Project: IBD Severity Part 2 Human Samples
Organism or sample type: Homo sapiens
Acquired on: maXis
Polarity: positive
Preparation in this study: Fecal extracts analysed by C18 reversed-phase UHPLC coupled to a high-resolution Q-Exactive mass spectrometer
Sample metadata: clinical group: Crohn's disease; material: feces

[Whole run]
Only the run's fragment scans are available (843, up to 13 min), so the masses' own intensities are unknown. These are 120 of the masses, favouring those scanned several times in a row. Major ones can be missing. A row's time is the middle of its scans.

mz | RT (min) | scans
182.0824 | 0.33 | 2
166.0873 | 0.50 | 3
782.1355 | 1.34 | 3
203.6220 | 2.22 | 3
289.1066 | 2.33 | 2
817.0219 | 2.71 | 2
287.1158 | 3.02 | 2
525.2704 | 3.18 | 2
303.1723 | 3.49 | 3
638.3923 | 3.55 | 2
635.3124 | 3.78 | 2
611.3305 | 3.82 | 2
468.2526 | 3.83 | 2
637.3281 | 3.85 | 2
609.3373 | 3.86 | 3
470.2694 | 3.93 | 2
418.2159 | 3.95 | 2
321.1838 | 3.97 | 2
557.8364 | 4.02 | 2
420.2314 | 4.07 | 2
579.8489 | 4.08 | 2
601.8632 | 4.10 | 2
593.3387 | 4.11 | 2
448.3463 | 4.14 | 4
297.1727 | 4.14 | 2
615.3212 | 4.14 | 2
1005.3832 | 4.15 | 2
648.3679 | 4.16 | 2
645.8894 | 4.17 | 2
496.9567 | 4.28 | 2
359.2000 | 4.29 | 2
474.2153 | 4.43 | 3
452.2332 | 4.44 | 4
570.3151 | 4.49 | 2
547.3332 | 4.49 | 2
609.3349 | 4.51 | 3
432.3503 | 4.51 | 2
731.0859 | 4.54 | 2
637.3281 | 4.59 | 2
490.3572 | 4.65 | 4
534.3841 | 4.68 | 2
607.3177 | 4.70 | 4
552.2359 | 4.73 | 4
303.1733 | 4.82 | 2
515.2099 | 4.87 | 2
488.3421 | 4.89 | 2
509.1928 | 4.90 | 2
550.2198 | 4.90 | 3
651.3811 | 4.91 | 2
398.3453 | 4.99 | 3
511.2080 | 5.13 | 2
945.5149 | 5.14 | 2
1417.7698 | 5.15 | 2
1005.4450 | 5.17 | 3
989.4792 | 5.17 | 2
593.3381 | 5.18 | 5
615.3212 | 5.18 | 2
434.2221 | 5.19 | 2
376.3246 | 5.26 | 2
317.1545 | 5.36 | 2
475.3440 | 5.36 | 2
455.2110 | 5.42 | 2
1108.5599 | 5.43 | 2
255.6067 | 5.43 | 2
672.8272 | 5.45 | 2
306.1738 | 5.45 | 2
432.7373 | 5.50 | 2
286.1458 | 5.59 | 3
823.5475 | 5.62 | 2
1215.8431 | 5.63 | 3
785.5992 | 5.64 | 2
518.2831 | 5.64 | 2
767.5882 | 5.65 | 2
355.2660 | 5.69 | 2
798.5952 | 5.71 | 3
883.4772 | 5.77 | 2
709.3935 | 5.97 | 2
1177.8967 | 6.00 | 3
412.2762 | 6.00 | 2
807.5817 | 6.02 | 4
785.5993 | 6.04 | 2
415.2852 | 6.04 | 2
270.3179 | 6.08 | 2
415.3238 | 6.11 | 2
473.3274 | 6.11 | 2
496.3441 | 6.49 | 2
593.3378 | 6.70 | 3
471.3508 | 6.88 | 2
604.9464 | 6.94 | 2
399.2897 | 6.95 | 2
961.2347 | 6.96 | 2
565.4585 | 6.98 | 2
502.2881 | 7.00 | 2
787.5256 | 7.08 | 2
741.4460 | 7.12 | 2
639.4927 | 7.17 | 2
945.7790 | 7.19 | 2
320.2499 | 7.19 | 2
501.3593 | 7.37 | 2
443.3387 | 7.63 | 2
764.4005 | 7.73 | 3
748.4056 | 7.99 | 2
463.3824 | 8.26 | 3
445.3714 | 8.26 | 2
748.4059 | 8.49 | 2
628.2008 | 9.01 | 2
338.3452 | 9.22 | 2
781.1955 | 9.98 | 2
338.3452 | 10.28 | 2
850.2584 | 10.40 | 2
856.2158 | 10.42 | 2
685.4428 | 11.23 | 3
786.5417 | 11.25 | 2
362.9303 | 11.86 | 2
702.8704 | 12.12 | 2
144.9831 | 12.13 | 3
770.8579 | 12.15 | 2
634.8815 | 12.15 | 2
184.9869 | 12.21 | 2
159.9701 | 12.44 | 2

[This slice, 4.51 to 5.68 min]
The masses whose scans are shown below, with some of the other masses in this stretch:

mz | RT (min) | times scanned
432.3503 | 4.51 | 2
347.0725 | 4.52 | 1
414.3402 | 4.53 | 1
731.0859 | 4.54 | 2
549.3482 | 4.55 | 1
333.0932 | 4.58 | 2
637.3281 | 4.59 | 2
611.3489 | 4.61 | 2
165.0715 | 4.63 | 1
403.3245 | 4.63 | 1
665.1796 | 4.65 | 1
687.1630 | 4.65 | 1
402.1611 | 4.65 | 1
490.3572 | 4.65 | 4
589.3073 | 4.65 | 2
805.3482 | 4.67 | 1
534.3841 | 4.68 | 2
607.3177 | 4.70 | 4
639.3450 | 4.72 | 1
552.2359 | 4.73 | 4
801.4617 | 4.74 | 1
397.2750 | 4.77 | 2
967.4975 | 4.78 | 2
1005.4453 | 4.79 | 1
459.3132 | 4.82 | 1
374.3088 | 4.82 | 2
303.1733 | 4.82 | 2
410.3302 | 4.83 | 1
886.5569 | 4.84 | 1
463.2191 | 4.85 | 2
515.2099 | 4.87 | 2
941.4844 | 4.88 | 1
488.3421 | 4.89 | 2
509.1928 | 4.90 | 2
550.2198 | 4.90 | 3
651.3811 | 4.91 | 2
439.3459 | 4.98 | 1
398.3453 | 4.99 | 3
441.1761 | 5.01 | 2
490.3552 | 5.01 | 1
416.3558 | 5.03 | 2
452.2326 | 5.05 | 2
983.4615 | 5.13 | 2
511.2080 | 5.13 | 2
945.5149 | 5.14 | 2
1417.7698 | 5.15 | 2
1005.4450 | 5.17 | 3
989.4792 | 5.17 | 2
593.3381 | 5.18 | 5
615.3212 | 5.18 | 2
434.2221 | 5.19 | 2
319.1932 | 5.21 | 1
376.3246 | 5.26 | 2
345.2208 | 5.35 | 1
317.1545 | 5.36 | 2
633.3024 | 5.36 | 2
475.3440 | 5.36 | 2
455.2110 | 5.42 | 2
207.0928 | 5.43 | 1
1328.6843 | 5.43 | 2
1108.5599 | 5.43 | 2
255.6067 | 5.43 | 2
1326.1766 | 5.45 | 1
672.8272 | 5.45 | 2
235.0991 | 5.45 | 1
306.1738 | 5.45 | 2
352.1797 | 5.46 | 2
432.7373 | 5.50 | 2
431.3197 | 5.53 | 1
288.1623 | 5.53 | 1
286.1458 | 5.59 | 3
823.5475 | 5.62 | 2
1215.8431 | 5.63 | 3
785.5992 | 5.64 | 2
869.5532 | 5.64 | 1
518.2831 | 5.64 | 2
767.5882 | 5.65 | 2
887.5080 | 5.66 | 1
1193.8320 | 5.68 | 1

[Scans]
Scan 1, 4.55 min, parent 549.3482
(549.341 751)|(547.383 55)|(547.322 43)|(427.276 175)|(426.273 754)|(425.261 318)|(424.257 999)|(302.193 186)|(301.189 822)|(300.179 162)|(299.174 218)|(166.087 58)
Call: C32H45N4O4+; most likely C32H44N4O4 as [M+H]+. No structure assigned.
Peak assignments: 166.087 C9H12NO2+; 299.174 C18H23N2O2+; 300.179 C13H24N4O4+•; 301.189 C18H25N2O2+; 424.257 C25H34N3O3+; 426.273 C25H36N3O3+; 549.341 precursor

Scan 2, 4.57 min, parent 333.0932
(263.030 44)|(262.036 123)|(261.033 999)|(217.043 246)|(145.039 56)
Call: C16H17N2O4S+; most likely C16H16N2O4S as [M+H]+. No structure assigned.
Possible structures for C16H16N2O4S [M+H]+ (probability): Cc1nc(-c2ccc(OCC(C)CO)c(C#N)c2)sc1C(=O)O (0.14); other (0.86)
Peak assignments: 145.039 C8H5N2O+; 217.043 C11H9N2OS+; 261.033 C12H9N2O3S+ (C4H8O lost)

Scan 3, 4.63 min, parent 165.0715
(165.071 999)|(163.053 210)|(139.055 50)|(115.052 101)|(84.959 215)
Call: Ion formula probably C13H9+. May be an in-source fragment.

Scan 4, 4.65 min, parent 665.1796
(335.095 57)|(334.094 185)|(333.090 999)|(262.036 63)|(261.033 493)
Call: Appears at about the same time as scan 2, and together they fit one molecule, C16H16N2O4S, as [M+H]+ there and [2M+H]+ here. [2M+H]+ of C16H16N2O4S; a weak lead is Cc1nc(-c2ccc(OC(O)C(C)C)c(C#N)c2)sc1C(=O)O or something close to it. This ion alone may not settle the call.

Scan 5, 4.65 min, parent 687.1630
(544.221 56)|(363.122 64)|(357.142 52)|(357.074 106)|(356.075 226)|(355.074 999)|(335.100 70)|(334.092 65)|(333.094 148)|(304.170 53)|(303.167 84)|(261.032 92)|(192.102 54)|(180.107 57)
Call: Comes out with scan 4, and together they fit one molecule, C16H16N2O4S, as [2M+H]+ there and [2M+Na]+ here. [2M+Na]+ of C16H16N2O4S; a weak lead is Cc1nc(-c2ccc(OC(O)C(C)C)c(C#N)c2)sc1C(=O)O or something close to it. Class: Azoles. This ion alone may not settle the call.
Peak assignments: 192.102 C11H14NO2+

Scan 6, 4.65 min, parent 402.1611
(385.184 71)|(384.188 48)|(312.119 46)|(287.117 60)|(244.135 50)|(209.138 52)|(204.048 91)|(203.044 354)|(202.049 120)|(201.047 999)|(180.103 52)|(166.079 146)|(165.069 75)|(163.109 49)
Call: Ion formula probably C21H25ClN3O3+.
Possible structures for C21H24ClN3O3 [M+H]+ (probability): O=C(O)CNC(=O)CN1CCN(C(c2ccccc2)c2ccc(Cl)cc2)CC1 (in silico) (0.11); O=C(O)NCC(=O)N1CCCN(C(c2ccccc2)c2ccc(Cl)cc2)CC1 (0.03); other (0.86)
Peak assignments: 165.069 C13H9+; 201.047 C13H10Cl+; 203.044 C10H7N2O3+

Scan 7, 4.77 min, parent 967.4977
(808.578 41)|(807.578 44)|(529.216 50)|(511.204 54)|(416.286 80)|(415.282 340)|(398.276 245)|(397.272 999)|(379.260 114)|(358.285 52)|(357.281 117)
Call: Composition C48H80NaO14S2+; not identified further. Class: Steroids and steroid derivatives.
Peak assignments: 357.281 C21H41O2S+; 379.260 C24H36NaO2+

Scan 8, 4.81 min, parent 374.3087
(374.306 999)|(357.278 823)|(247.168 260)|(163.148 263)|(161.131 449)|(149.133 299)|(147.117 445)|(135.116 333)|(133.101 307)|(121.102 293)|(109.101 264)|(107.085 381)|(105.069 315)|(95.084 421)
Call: Composition C24H40NO2+; not identified further.
Peak assignments: 95.084 C7H11+; 105.069 C8H9+; 107.085 C8H11+; 109.101 C8H13+; 121.102 C9H13+; 133.101 C10H13+; 135.116 C10H15+; 147.117 C11H15+; 149.133 C11H17+; 163.148 C12H19+; 247.168 C16H23O2+; 357.278 C24H37O2+ (NH3 lost); 374.306 precursor

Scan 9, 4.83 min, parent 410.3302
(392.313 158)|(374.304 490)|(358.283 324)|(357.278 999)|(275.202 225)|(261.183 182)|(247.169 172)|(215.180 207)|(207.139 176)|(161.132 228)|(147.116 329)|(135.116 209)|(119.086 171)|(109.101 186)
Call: Precursor loses 2 H2O to 374.304. Formula candidates: C24H44NO4+ 0.56. Under C24H44NO4+: fragment formulas: 374.304 C24H40NO2+, 357.278 C24H37O2+, 215.180 C16H23+, 161.132 C12H17+, 147.116 C11H15+, 135.116 C10H15+, 109.101 C8H13+.

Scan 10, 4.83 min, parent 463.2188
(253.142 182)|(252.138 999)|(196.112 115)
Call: desmethyl loperamide, CNC(=O)C(CCN1CCC(O)(c2ccc(Cl)cc2)CC1)(c1ccccc1)c1ccccc1; C28H31ClN2O2, [M+H]+. No standard was run.
Possible structures for C28H31ClN2O2 [M+H]+ (probability): desmethyl loperamide, CNC(=O)C(CCN1CCC(O)(c2ccc(Cl)cc2)CC1)(c1ccccc1)c1ccccc1 (0.99); other (0.01)
Peak assignments: 196.112 C14H14N+; 252.138 C17H18NO+ (piece *CCC(C(=O)NC)(c1ccccc1)c1ccccc1)

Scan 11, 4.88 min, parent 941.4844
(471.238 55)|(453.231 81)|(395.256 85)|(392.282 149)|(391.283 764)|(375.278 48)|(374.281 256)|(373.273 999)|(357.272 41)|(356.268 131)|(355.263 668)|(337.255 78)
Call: Composition C48H77O14S2+; not identified further.
Possible structures for C24H38O7S [2M+H]+ (probability): CC(CCC(=O)O)C1CCC2C3CCC4CC(OS(=O)(=O)O)CCC4(C)C3CC(=O)C12C (in silico) (0.18); other (0.82)
Peak assignments: 337.255 C21H37OS+; 355.263 C24H35O2+; 373.273 C24H37O3+; 374.281 C24H38O3+•; 391.283 C24H39O4+; 395.256 C26H35O3+

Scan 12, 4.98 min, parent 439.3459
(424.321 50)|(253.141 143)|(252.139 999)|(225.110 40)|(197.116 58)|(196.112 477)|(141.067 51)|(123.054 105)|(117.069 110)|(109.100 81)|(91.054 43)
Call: Low-mass fragments fit 117.069 C9H9+, 109.100 C8H13+.

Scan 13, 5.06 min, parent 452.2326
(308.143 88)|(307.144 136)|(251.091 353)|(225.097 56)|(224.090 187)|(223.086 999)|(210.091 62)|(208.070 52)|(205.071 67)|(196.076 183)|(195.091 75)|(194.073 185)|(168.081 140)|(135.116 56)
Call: C24H30N5O4+; most likely C24H29N5O4 as [M+H]+. No structure assigned.
Possible structures for C24H29N5O4 [M+H]+ (probability): CCCCC(=O)N(Cc1ccc(-c2ccccc2-c2nn[nH]n2)c(O)c1)C(C(=O)O)C(C)C (in silico) (0.09); Valeryl-4-hydroxyvalsartan, CC(O)CCC(=O)N(Cc1ccc(-c2ccccc2-c2nn[nH]n2)cc1)C(C(=O)O)C(C)C (0.04); other (0.87)
Peak assignments: 135.116 C10H15+; 168.081 C12H10N+; 194.073 C14H10O+•; 195.091 C13H11N2+; 196.076 C13H10NO+; 205.071 C9H9N4O2+; 210.091 C14H12NO+; 223.086 C14H11N2O+; 225.097 C9H13N4O3+; 251.091 C14H11N4O+; 307.144 C19H19N2O2+

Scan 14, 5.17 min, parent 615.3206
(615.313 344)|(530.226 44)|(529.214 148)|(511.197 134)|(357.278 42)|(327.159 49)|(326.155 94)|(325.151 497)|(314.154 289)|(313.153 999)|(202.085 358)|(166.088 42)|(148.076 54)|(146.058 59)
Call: [M+Na]+ of C33H44N4O6; best candidate, uncertain: Urobilinogen, CCC1=C(C)C(Cc2[nH]c(Cc3[nH]c(CC4NC(=O)C(C)=C4CC)c(C)c3CCC(=O)O)c(CCC(=O)O)c2C)NC1=O. Class: Tetrapyrroles and derivatives.
Possible structures for C33H44N4O6 [M+Na]+ (probability): Urobilinogen, CCC1=C(C)C(Cc2[nH]c(Cc3[nH]c(CC4NC(=O)C(C)=C4CC)c(C)c3CCC(=O)O)c(CCC(=O)O)c2C)NC1=O (0.53); CCC1=C(C)C(Cc2[nH]c(Cc3[nH]c(CC4NC(=O)C(CC)=C4C)c(C)c3CCC(=O)O)c(CCC(=O)O)c2C)NC1=O (0.16); other (0.31)
Peak assignments: 146.058 C7H9NNaO+; 148.076 C9H10NO+; 357.278 C24H37O2+; 530.226 C28H33N3NaO6+ (C5H11N lost); 615.313 precursor

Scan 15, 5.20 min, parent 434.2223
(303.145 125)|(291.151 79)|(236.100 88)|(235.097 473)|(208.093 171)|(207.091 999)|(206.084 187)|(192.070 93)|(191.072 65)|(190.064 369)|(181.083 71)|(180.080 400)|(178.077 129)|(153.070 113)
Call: Composition C24H28N5O3+; not identified further.
Peak assignments: 153.070 C12H9+; 178.077 C14H10+•; 180.080 C13H10N+; 190.064 C14H8N+; 206.084 C14H10N2+•; 207.091 C14H11N2+; 235.097 C14H11N4+; 303.145 C15H19N4O3+

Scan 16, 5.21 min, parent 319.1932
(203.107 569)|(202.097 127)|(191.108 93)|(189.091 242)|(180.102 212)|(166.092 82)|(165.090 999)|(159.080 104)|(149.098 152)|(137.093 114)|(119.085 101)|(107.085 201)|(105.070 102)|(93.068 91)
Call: Composition C19H27O4+; not identified further.
Peak assignments: 105.070 C8H9+; 107.085 C8H11+; 119.085 C9H11+; 159.080 C11H11O+; 165.090 C10H13O2+; 189.091 C12H13O2+; 202.097 C13H14O2+•; 203.107 C13H15O2+

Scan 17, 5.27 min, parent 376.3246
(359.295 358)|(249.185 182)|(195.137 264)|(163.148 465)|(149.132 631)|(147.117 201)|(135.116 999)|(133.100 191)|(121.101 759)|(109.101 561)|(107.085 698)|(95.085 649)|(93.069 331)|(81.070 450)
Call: Composition C24H42NO2+; not identified further.
Peak assignments: 81.070 C6H9+; 93.069 C7H9+; 95.085 C7H11+; 107.085 C8H11+; 109.101 C8H13+; 121.101 C9H13+; 133.100 C10H13+; 135.116 C10H15+; 147.117 C11H15+; 149.132 C11H17+; 163.148 C12H19+; 195.137 C12H19O2+; 249.185 C16H25O2+; 359.295 C24H39O2+ (NH3 lost)

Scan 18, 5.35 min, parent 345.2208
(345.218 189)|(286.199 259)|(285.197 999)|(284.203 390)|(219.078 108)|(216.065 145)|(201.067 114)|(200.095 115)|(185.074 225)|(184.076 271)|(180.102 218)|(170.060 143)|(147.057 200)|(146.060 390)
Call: Composition C20H29N2O3+; not identified further. A better scan would help confirm this.

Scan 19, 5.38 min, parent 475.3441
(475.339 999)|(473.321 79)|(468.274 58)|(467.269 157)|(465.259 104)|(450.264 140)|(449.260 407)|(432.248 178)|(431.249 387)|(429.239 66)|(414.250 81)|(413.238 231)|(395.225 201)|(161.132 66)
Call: Ion formula probably C27H48NaO5+. This ion alone may not settle the call. Much of the strong signal is not assigned to this ion.

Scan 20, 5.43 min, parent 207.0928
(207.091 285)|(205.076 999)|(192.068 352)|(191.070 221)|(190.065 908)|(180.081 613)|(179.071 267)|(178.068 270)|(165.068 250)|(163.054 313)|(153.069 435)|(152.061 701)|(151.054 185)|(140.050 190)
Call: Composition C14H11N2+; not identified further.
Peak assignments: 140.050 C10H6N+ (C4H5N lost); 151.054 C12H7+ (C2H4N2 lost); 152.061 C12H8+•; 153.069 C12H9+ (C2H2N2 lost); 163.054 C13H7+ (CH4N2 lost); 180.081 C13H10N+ (HCN lost); 190.065 C14H8N+ (NH3 lost); 192.068 C13H8N2+•; 207.091 precursor

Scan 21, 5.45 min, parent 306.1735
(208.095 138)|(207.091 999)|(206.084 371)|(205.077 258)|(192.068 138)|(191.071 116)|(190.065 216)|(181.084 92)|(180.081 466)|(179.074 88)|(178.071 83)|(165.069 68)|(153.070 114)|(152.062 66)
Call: C18H20N5+; most likely C18H19N5 as [M+H]+. No structure assigned.
Peak assignments: 153.070 C12H9+; 165.069 C13H9+; 180.081 C13H10N+; 190.065 C14H8N+; 192.068 C13H8N2+•; 206.084 C14H10N2+•; 207.091 C14H11N2+ (C4H9N3 lost)

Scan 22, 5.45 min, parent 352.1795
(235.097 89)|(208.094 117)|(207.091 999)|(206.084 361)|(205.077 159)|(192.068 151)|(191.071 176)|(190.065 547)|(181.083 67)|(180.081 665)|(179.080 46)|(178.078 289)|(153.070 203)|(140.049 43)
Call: [M+H]+ of C19H21N5O2; a weak lead is CC(C)C(NCc1ccc(-c2ccccc2-c2nn[nH]n2)cc1)C(=O)O or something close to it.
Possible structures for C19H21N5O2 [M+H]+ (probability): CC(C)C(NCc1ccc(-c2ccccc2-c2nn[nH]n2)cc1)C(=O)O (0.42); other (0.58)
Peak assignments: 140.049 C10H6N+; 153.070 C12H9+; 178.078 C14H10+•; 180.081 C13H10N+; 190.065 C14H8N+; 206.084 C14H10N2+•; 207.091 C14H11N2+; 235.097 C14H11N4+

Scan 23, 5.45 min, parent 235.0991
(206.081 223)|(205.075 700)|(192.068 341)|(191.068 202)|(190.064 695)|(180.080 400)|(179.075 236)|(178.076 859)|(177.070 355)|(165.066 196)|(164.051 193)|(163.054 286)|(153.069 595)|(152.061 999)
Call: C14H11N4+; most likely C14H10N4 as [M+H]+. No structure assigned.

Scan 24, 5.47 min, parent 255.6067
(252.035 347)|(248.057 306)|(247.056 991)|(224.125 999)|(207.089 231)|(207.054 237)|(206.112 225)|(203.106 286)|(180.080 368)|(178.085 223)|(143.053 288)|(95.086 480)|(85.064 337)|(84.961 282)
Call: No annotation.

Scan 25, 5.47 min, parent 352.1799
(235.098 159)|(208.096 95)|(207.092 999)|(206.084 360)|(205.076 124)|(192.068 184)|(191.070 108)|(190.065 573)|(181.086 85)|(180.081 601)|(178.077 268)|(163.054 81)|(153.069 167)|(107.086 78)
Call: [M+H]+ of C19H21N5O2; a weak lead is CC(C)C(NCc1ccc(-c2ccccc2-c2nn[nH]n2)cc1)C(=O)O or something close to it.
Possible structures for C19H21N5O2 [M+H]+ (probability): CC(C)C(NCc1ccc(-c2ccccc2-c2nn[nH]n2)cc1)C(=O)O (0.42); other (0.58)
Peak assignments: 107.086 C8H11+; 153.069 C12H9+; 163.054 C13H7+; 178.077 C14H10+•; 180.081 C13H10N+; 190.065 C14H8N+; 205.076 C14H9N2+; 206.084 C14H10N2+•; 207.092 C14H11N2+; 235.098 C14H11N4+

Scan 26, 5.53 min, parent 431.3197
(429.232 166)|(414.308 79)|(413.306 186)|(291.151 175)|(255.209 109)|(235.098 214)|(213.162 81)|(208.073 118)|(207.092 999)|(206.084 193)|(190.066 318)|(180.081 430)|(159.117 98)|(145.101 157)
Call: Composition C27H43O4+; not identified further. A better scan would help confirm this. Much of the strong signal is not assigned to this ion.

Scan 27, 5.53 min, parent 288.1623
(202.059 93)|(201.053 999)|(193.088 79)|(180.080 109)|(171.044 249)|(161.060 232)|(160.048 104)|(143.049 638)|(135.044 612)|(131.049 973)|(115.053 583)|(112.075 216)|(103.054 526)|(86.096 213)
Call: C17H22NO3+; most likely C17H21NO3 as [M+H]+. No structure assigned. Class: Benzodioxoles.
Possible structures for C17H21NO3 [M+H]+ (probability): 5-(1,3-benzodioxol-5-yl)-1-piperidin-1-ylpent-4-en-1-one, O=C(CCC=Cc1ccc2c(c1)OCO2)N1CCCCC1 (in silico) (0.15); other (0.85)
Peak assignments: 86.096 C5H12N+; 103.054 C8H7+; 112.075 C6H10NO+; 115.053 C9H7+; 131.049 C9H7O+; 135.044 C8H7O2+; 143.049 C10H7O+; 161.060 C10H9O2+; 171.044 C11H7O2+

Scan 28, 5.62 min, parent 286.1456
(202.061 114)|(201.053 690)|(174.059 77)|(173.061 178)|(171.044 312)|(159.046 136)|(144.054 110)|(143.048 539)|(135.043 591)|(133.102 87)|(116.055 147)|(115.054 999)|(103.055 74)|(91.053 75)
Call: No annotation.

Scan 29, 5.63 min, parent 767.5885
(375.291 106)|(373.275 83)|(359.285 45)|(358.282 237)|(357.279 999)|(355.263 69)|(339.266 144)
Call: C48H79O7+; most likely C48H78O7 as [M+H]+. No structure assigned.
Possible structures for C48H78O7 [M+H]+ (probability): CC(CCC(=O)OC1CCC2(C)C(C1)CC(O)C1C2CCC2(C)C(C(C)CCC(=O)O)CCC12)C1CCC2C3C(O)CC4CC(O)CCC4(C)C3CCC12C (0.12); CC(CCC(=O)OC1CCC2(C)C(CCC3C2CC(O)C2(C)C(C(C)CCC(=O)O)CCC32)C1)C1CCC2C3CCC4CC(O)CCC4(C)C3CC(O)C12C (0.08); CC(CCC(=O)O)C1CCC2C3C(O)CC4CC(OC(=O)CCC(C)C5CCC6C7CCC8CC(O)CCC8(C)C7CC(O)C56C)CCC4(C)C3CCC12C (0.03); CC(CCC(=O)OC1CCC2(C)C(C1)CC(O)C1C2CCC2(C)C(C(C)CCC(=O)O)CCC12)C1CCC2C3CC(O)C4CC(O)CCC4(C)C3CCC12C (0.03); CC(CCC(=O)OC1CC2CC(O)CCC2(C)C2CCC3(C)C(C(C)CCC(=O)O)CCC3C12)C1CCC2C3C(O)CC4CC(O)CCC4(C)C3CCC12C (0.03); other (0.71)
Peak assignments: 339.266 C24H35O+; 355.263 C24H35O2+; 357.279 C24H37O2+

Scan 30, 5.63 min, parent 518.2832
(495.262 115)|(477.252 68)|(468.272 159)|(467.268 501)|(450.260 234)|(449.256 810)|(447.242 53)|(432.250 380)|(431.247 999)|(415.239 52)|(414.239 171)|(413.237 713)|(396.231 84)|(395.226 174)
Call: Formula candidates: C25H44NO8S+ 0.12.

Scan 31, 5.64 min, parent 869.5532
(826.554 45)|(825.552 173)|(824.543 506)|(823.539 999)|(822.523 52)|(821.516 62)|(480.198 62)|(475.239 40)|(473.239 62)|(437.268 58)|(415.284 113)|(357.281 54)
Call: Precursor loses CO2 to 825.552, CH2O2 to 823.539.

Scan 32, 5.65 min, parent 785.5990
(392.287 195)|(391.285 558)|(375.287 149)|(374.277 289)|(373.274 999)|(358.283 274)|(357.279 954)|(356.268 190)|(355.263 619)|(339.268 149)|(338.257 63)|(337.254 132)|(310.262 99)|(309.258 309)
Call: Ion formula probably C48H81O8+.
Peak assignments: 309.258 C23H33+; 339.268 C24H35O+; 355.263 C24H35O2+; 357.279 C24H37O2+; 373.274 C24H37O3+; 375.287 C24H39O3+; 391.285 C24H39O4+

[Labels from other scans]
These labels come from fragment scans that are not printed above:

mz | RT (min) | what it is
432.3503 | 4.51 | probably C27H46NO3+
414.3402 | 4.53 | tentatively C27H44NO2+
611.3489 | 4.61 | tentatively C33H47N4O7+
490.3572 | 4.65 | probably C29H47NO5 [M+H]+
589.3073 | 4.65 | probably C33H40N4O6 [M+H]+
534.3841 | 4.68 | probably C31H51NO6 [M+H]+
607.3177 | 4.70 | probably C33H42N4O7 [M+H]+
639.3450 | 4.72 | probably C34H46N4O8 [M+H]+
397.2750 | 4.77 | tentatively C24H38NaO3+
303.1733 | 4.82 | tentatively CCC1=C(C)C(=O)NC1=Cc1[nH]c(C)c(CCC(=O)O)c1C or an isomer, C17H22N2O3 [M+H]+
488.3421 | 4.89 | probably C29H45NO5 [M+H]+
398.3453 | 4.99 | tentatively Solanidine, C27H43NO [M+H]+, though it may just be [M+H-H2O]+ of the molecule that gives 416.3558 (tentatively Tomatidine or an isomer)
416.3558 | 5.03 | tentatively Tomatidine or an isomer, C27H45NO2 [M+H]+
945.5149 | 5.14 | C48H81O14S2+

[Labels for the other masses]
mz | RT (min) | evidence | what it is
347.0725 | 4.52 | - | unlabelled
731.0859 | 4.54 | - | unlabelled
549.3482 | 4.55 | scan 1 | probably C32H44N4O4 [M+H]+
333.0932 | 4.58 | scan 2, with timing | probably [M+H]+ of the molecule that gives 665.1796 (tentatively Cc1nc(-c2ccc(OC(O)C(C)C)c(C#N)c2)sc1C(=O)O or an isomer)
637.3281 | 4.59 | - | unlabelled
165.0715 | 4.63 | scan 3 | tentatively C13H9+
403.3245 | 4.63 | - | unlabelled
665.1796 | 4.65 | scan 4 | tentatively Cc1nc(-c2ccc(OC(O)C(C)C)c(C#N)c2)sc1C(=O)O or an isomer, C16H16N2O4S [2M+H]+
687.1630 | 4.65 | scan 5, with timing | probably [2M+Na]+ of the molecule that gives 665.1796 (tentatively Cc1nc(-c2ccc(OC(O)C(C)C)c(C#N)c2)sc1C(=O)O or an isomer)
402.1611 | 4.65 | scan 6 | tentatively C21H25ClN3O3+
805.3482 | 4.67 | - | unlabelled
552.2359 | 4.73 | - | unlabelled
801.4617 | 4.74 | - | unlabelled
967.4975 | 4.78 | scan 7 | C48H80NaO14S2+
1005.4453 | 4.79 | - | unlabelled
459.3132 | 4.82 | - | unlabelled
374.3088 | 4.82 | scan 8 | C24H40NO2+
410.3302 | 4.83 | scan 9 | unlabelled
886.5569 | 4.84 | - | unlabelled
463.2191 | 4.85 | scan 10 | desmethyl loperamide, C28H31ClN2O2 [M+H]+
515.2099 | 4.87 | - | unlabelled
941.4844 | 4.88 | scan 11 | C48H77O14S2+
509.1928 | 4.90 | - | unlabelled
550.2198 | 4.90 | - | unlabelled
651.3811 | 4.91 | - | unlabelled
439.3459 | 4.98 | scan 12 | unlabelled
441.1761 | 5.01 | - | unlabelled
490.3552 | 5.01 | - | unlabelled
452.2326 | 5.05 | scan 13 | probably C24H29N5O4 [M+H]+
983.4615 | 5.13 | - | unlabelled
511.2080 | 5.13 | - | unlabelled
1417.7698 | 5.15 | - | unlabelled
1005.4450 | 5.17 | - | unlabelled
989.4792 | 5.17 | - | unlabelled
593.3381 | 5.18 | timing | probably [M+H]+ of the molecule that gives 615.3212 (tentatively Urobilinogen)
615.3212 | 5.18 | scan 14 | tentatively Urobilinogen, C33H44N4O6 [M+Na]+
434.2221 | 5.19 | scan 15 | C24H28N5O3+
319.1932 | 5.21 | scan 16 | C19H27O4+
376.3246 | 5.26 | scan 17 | C24H42NO2+
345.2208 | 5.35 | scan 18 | probably C20H29N2O3+
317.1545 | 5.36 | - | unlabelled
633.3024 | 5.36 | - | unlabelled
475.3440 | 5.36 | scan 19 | tentatively C27H48NaO5+ (the spectrum may be mixed)
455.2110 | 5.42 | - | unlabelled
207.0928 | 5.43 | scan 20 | C14H11N2+
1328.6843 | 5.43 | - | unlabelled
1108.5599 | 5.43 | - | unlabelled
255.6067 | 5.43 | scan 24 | unlabelled
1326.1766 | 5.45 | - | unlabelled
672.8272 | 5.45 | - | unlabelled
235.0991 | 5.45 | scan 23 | probably C14H10N4 [M+H]+
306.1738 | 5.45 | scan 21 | probably C18H19N5 [M+H]+
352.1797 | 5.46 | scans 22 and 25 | tentatively CC(C)C(NCc1ccc(-c2ccccc2-c2nn[nH]n2)cc1)C(=O)O or an isomer, C19H21N5O2 [M+H]+
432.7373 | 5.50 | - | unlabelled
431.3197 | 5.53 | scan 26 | probably C27H43O4+ (the spectrum may be mixed)
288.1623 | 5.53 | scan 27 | probably C17H21NO3 [M+H]+
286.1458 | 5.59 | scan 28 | unlabelled
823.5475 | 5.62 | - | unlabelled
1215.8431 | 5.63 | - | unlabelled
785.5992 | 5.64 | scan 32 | tentatively C48H81O8+
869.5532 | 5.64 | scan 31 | unlabelled
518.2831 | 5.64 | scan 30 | unlabelled
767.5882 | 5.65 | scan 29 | probably C48H78O7 [M+H]+
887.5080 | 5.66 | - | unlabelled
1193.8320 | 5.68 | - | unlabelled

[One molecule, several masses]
- At 4.65 min, 3 masses probably come from one molecule, tentatively Cc1nc(-c2ccc(OC(O)C(C)C)c(C#N)c2)sc1C(=O)O or an isomer (C16H16N2O4S): 665.1796 [2M+H]+, 333.0932 [M+H]+ and 687.1630 [2M+Na]+.
- At 5.18 min, 2 masses probably come from one molecule, tentatively Urobilinogen (C33H44N4O6): 615.3212 [M+Na]+ and 593.3381 [M+H]+.